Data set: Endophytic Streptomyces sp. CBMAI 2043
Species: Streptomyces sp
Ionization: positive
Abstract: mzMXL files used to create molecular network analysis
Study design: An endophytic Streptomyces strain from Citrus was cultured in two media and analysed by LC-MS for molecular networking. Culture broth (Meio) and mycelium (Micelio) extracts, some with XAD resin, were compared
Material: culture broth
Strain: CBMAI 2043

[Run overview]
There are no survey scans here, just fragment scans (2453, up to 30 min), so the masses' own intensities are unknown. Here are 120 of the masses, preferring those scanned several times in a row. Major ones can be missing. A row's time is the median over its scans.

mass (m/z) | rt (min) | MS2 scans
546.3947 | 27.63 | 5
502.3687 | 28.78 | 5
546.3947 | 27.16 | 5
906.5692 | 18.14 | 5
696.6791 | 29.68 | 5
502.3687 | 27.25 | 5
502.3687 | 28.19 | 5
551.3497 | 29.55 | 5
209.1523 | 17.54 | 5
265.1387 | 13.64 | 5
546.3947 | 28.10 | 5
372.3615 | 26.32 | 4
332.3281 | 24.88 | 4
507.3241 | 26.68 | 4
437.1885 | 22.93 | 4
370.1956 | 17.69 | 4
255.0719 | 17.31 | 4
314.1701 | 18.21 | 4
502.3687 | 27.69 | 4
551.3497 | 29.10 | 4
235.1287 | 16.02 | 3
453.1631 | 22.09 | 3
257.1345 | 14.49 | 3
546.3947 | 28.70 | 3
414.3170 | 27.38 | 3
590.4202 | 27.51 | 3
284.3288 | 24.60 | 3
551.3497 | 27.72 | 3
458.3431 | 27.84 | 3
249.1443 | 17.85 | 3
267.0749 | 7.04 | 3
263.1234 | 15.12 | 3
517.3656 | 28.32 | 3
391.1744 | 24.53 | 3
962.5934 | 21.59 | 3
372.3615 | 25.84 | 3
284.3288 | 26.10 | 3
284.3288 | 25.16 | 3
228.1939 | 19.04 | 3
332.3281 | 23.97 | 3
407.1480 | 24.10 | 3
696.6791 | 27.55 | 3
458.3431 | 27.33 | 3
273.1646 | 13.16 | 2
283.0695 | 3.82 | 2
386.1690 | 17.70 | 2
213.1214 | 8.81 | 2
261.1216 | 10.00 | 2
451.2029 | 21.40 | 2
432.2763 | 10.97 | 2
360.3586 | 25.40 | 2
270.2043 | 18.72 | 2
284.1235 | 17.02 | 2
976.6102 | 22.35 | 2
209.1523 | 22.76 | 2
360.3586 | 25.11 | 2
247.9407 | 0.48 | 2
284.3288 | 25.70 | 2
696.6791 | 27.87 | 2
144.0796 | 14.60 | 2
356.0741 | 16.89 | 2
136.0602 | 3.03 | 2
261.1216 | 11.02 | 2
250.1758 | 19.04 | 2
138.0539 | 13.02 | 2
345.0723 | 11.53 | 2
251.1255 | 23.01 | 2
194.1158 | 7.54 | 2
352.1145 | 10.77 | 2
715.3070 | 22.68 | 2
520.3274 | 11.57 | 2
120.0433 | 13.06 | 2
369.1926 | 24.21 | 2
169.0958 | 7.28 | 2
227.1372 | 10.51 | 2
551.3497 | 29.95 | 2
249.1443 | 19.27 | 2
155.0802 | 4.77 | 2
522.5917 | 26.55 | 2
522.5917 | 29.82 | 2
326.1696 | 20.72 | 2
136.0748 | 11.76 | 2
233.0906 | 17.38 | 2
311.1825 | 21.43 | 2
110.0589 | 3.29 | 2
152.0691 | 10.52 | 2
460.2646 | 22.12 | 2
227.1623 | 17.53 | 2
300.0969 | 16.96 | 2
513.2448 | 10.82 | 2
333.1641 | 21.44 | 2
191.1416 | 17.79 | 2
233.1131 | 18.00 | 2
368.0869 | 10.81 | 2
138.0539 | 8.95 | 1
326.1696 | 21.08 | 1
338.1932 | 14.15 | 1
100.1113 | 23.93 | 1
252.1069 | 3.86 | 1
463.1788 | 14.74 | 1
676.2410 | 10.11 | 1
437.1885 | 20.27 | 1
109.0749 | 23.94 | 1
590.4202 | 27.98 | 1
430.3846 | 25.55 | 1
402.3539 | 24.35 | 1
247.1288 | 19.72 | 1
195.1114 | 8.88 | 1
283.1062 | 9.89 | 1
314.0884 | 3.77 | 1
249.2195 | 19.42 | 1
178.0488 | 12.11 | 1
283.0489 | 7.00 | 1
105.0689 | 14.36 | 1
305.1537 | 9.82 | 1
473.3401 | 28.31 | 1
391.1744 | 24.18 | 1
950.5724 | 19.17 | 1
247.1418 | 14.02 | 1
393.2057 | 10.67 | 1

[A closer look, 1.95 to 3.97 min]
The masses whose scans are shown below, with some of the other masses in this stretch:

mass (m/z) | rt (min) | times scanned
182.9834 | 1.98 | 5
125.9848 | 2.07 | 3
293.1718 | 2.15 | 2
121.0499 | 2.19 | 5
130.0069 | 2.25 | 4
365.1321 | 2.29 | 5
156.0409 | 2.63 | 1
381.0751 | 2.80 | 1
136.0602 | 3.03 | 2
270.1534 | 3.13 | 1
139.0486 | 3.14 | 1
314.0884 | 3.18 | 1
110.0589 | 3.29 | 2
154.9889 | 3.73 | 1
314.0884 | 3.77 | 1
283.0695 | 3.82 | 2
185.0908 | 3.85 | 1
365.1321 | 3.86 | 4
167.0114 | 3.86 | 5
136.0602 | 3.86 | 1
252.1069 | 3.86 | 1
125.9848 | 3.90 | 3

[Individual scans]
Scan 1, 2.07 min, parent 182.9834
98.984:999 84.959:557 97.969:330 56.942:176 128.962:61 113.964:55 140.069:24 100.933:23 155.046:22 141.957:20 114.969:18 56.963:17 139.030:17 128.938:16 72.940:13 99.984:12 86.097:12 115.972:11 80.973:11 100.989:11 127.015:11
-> Reads as inorganic or metal-containing ion.

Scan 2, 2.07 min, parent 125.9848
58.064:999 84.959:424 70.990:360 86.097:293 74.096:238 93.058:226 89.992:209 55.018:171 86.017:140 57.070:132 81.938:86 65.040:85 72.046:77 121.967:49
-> No annotation.

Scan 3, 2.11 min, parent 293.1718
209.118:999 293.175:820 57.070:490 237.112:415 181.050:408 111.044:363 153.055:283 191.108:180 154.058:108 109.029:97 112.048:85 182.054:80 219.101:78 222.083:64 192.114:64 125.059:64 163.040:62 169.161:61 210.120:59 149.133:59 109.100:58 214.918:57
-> Mass differences fit C4H8 to 237.112. Ranked ion formulas (unconfirmed): C17H25O4+ 0.72. The first would be C17H24O4 as [M+H]+. Under C17H25O4+: fragments: 237.112 C13H17O4+, 209.118 C12H17O3+, 181.050 C9H9O4+, 57.070 C4H9+. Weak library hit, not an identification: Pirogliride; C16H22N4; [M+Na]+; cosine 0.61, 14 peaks.

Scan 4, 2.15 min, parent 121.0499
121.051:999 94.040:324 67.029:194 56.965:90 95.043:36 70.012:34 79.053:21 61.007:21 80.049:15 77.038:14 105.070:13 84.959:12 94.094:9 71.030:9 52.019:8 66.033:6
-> Mass differences fit HCN to 94.040. Likely Purine, c1ncc2nc[nH]c2n1 (C5H4N4, [M+H]+).
Chance of each structure for C5H4N4 [M+H]+: Purine, c1ncc2nc[nH]c2n1 0.70; 2,4,7,8-tetrazabicyclo[4.2.1]nona-1(8),2,4,6(9)-tetraene, C1=NC=Nc2cc1[nH]n2 0.03; not listed 0.27

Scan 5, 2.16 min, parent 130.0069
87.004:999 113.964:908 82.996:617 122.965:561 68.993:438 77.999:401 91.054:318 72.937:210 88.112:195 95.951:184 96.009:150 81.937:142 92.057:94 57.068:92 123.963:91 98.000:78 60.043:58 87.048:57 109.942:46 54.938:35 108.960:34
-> Probably not a sample metabolite as such: iron adduct ion, FeC4H10O+.

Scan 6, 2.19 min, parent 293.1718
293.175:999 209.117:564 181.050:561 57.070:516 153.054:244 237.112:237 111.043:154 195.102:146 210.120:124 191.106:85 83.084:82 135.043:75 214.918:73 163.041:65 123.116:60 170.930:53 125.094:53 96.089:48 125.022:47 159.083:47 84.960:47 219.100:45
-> Mass differences fit C4H8 to 237.112. Ranked ion formulas (unconfirmed): C17H25O4+ 0.72. The first would be C17H24O4 as [M+H]+. Under C17H25O4+: assigned ions: 209.117 C12H17O3+, 181.050 C9H9O4+. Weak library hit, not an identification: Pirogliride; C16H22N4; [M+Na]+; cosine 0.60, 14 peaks.

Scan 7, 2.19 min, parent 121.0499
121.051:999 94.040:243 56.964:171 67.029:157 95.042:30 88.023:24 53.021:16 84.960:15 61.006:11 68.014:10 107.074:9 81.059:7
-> Mass differences fit HCN to 94.040. Fragments: 94.040 C4H4N3+, 67.029 C3H3N2+. [M+H]+ of C5H4N4; best candidate, uncertain: Purine, c1ncc2nc[nH]c2n1.
Chance of each structure for C5H4N4 [M+H]+: Purine, c1ncc2nc[nH]c2n1 0.70; 2,4,7,8-tetrazabicyclo[4.2.1]nona-1(8),2,4,6(9)-tetraene, C1=NC=Nc2cc1[nH]n2 0.03; not listed 0.27

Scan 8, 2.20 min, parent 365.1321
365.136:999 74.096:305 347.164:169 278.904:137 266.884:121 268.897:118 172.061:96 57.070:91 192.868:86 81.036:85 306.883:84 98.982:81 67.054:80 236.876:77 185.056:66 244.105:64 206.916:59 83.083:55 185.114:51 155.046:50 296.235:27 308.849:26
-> Tentative composition C20H22NaO5+. A better scan would help confirm this.

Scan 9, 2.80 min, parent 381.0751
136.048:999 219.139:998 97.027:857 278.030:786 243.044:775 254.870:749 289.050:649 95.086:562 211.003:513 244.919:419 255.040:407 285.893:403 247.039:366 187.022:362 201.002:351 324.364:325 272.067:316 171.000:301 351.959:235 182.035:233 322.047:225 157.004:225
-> Low-mass fragments fit 95.086 C7H11+.

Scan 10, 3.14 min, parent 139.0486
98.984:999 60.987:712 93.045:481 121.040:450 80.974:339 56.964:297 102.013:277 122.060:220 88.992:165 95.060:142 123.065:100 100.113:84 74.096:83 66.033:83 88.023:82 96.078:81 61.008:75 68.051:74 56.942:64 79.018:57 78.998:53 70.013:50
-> Mass differences fit H2O to 121.040, CO2 to 95.060, CH2O2 to 93.045. Peaks explained: 121.040 C6H5N2O+, 95.060 C5H7N2+, 93.045 C5H5N2+, 79.018 C5H3O+, 66.033 C4H4N+. Ion C6H7N2O2+, likely [M+H]+ of C6H6N2O2; structure open. Some main peaks are unassigned, so the spectrum may be mixed.

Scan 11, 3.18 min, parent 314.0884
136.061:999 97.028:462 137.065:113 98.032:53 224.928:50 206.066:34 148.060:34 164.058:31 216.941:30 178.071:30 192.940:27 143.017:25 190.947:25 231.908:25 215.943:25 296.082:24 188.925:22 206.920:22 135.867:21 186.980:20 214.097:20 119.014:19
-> Ion C11H16N5O4S+, likely [M+H]+ of C11H15N5O4S; structure open. Class: 5'-deoxyribonucleosides.

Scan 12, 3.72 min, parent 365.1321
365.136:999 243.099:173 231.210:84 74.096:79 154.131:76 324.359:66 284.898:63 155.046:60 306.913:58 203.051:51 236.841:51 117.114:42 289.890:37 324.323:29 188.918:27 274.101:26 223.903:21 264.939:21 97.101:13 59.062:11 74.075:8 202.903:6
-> Low-mass fragments fit 117.114 C4H13N4+, 97.101 C7H13+, 74.096 C4H12N+.

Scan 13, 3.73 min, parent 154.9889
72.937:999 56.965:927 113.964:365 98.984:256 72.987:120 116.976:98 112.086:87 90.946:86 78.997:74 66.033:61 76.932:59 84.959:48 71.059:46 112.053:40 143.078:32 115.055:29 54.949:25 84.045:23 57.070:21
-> Reads as inorganic or metal-containing ion.

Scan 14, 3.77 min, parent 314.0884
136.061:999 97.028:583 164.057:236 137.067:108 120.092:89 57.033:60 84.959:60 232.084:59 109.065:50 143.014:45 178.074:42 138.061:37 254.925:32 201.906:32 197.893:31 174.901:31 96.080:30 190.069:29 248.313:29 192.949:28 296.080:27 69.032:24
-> Fragment formulas: 232.084 C10H10N5O2+, 164.057 C6H6N5O+, 109.065 C7H9O+, 97.028 C5H5O2+, 57.033 C3H5O+. Ion C11H16N5O4S+, likely [M+H]+ of C11H15N5O4S; structure open. Class: 5'-deoxyribonucleosides.

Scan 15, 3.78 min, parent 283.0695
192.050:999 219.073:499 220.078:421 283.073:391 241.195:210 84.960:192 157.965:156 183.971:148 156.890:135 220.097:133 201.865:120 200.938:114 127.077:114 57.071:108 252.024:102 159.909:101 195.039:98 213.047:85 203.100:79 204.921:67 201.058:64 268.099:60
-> Assigned ions: 219.073 C9H12N2NaO3+, 201.058 C9H13O3S+, 195.039 C6H8N2NaO4+, 57.071 C4H9+. Tentative composition C10H16N2NaO4S+. Class: Carboxylic acids and derivatives.

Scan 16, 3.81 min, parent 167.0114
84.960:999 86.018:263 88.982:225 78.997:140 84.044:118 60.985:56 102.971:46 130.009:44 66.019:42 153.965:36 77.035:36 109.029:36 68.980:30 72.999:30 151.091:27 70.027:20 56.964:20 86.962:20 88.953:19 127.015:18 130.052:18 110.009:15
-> Reads as inorganic or metal-containing ion.

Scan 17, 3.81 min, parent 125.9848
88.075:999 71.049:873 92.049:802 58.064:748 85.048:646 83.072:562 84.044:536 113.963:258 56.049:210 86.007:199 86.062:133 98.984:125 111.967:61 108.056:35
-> Unassigned.

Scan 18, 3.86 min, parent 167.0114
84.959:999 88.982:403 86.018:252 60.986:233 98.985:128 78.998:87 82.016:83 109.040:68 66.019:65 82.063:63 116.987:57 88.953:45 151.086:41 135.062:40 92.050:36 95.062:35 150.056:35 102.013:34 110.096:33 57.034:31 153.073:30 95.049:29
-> Reads as inorganic or metal-containing ion.

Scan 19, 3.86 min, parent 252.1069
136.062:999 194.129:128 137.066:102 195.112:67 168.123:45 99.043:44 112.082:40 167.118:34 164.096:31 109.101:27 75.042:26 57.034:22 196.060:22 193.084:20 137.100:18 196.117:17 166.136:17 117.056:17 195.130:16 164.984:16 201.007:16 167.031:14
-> Tentatively Deoxyadenosine, Nc1ncnc2c1ncn2C1CC(O)C(CO)O1 or a related isomer (C10H13N5O3, [M+H]+).
Chance of each structure for C10H13N5O3 [M+H]+: Deoxyadenosine, Nc1ncnc2c1ncn2C1CC(O)C(CO)O1 0.39; 5'-deoxyadenosine, CC1OC(n2cnc3c(N)ncnc32)C(O)C1O 0.06; cordycepin, Nc1ncnc2c1ncn2C1OC(CO)CC1O 0.05; not listed 0.50

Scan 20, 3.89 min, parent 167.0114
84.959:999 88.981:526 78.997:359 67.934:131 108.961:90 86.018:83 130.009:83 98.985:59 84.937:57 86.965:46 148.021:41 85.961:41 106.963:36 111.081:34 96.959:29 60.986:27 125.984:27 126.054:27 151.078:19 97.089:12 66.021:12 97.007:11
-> Reads as inorganic or metal-containing ion.

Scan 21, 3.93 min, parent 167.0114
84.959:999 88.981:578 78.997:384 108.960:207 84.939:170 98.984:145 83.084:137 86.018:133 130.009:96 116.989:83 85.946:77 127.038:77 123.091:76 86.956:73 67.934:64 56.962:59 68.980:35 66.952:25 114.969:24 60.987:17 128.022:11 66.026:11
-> Reads as inorganic or metal-containing ion.

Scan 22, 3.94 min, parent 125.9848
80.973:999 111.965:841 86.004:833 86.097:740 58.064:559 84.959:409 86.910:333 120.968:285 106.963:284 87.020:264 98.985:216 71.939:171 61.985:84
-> Reads as inorganic or metal-containing ion.

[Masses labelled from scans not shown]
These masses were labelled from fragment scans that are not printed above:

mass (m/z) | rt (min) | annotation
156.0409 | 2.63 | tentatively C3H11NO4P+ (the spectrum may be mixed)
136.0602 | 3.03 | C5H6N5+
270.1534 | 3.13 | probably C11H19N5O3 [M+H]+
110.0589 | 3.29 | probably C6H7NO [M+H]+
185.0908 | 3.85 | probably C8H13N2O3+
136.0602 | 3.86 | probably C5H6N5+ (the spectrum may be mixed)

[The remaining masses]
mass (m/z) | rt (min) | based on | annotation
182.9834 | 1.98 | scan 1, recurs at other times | probably an inorganic or metal-containing ion (perhaps background, or a peak's tail)
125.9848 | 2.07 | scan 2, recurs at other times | unlabelled (perhaps background, or a peak's tail)
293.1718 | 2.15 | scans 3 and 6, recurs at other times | unlabelled (perhaps background, or a peak's tail)
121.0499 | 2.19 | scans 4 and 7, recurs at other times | likely Purine, C5H4N4 [M+H]+ (perhaps background, or a peak's tail)
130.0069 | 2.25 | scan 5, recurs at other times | probably an iron adduct ion (perhaps background, or a peak's tail)
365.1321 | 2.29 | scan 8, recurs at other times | tentatively C20H22NaO5+ (perhaps background, or a peak's tail)
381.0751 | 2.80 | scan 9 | unlabelled
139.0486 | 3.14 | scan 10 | probably C6H6N2O2 [M+H]+ (the spectrum may be mixed)
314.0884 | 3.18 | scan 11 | probably C11H15N5O4S [M+H]+
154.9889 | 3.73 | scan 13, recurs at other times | probably an inorganic or metal-containing ion (perhaps background, or a peak's tail)
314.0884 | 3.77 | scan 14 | probably C11H15N5O4S [M+H]+
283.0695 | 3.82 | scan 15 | tentatively C10H16N2NaO4S+
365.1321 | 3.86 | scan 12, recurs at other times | unlabelled (perhaps background, or a peak's tail)
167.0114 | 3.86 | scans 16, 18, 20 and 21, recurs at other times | probably an inorganic or metal-containing ion (perhaps background, or a peak's tail)
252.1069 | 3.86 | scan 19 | tentatively Deoxyadenosine or an isomer, C10H13N5O3 [M+H]+
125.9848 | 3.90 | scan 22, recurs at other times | probably an inorganic or metal-containing ion (perhaps background, or a peak's tail)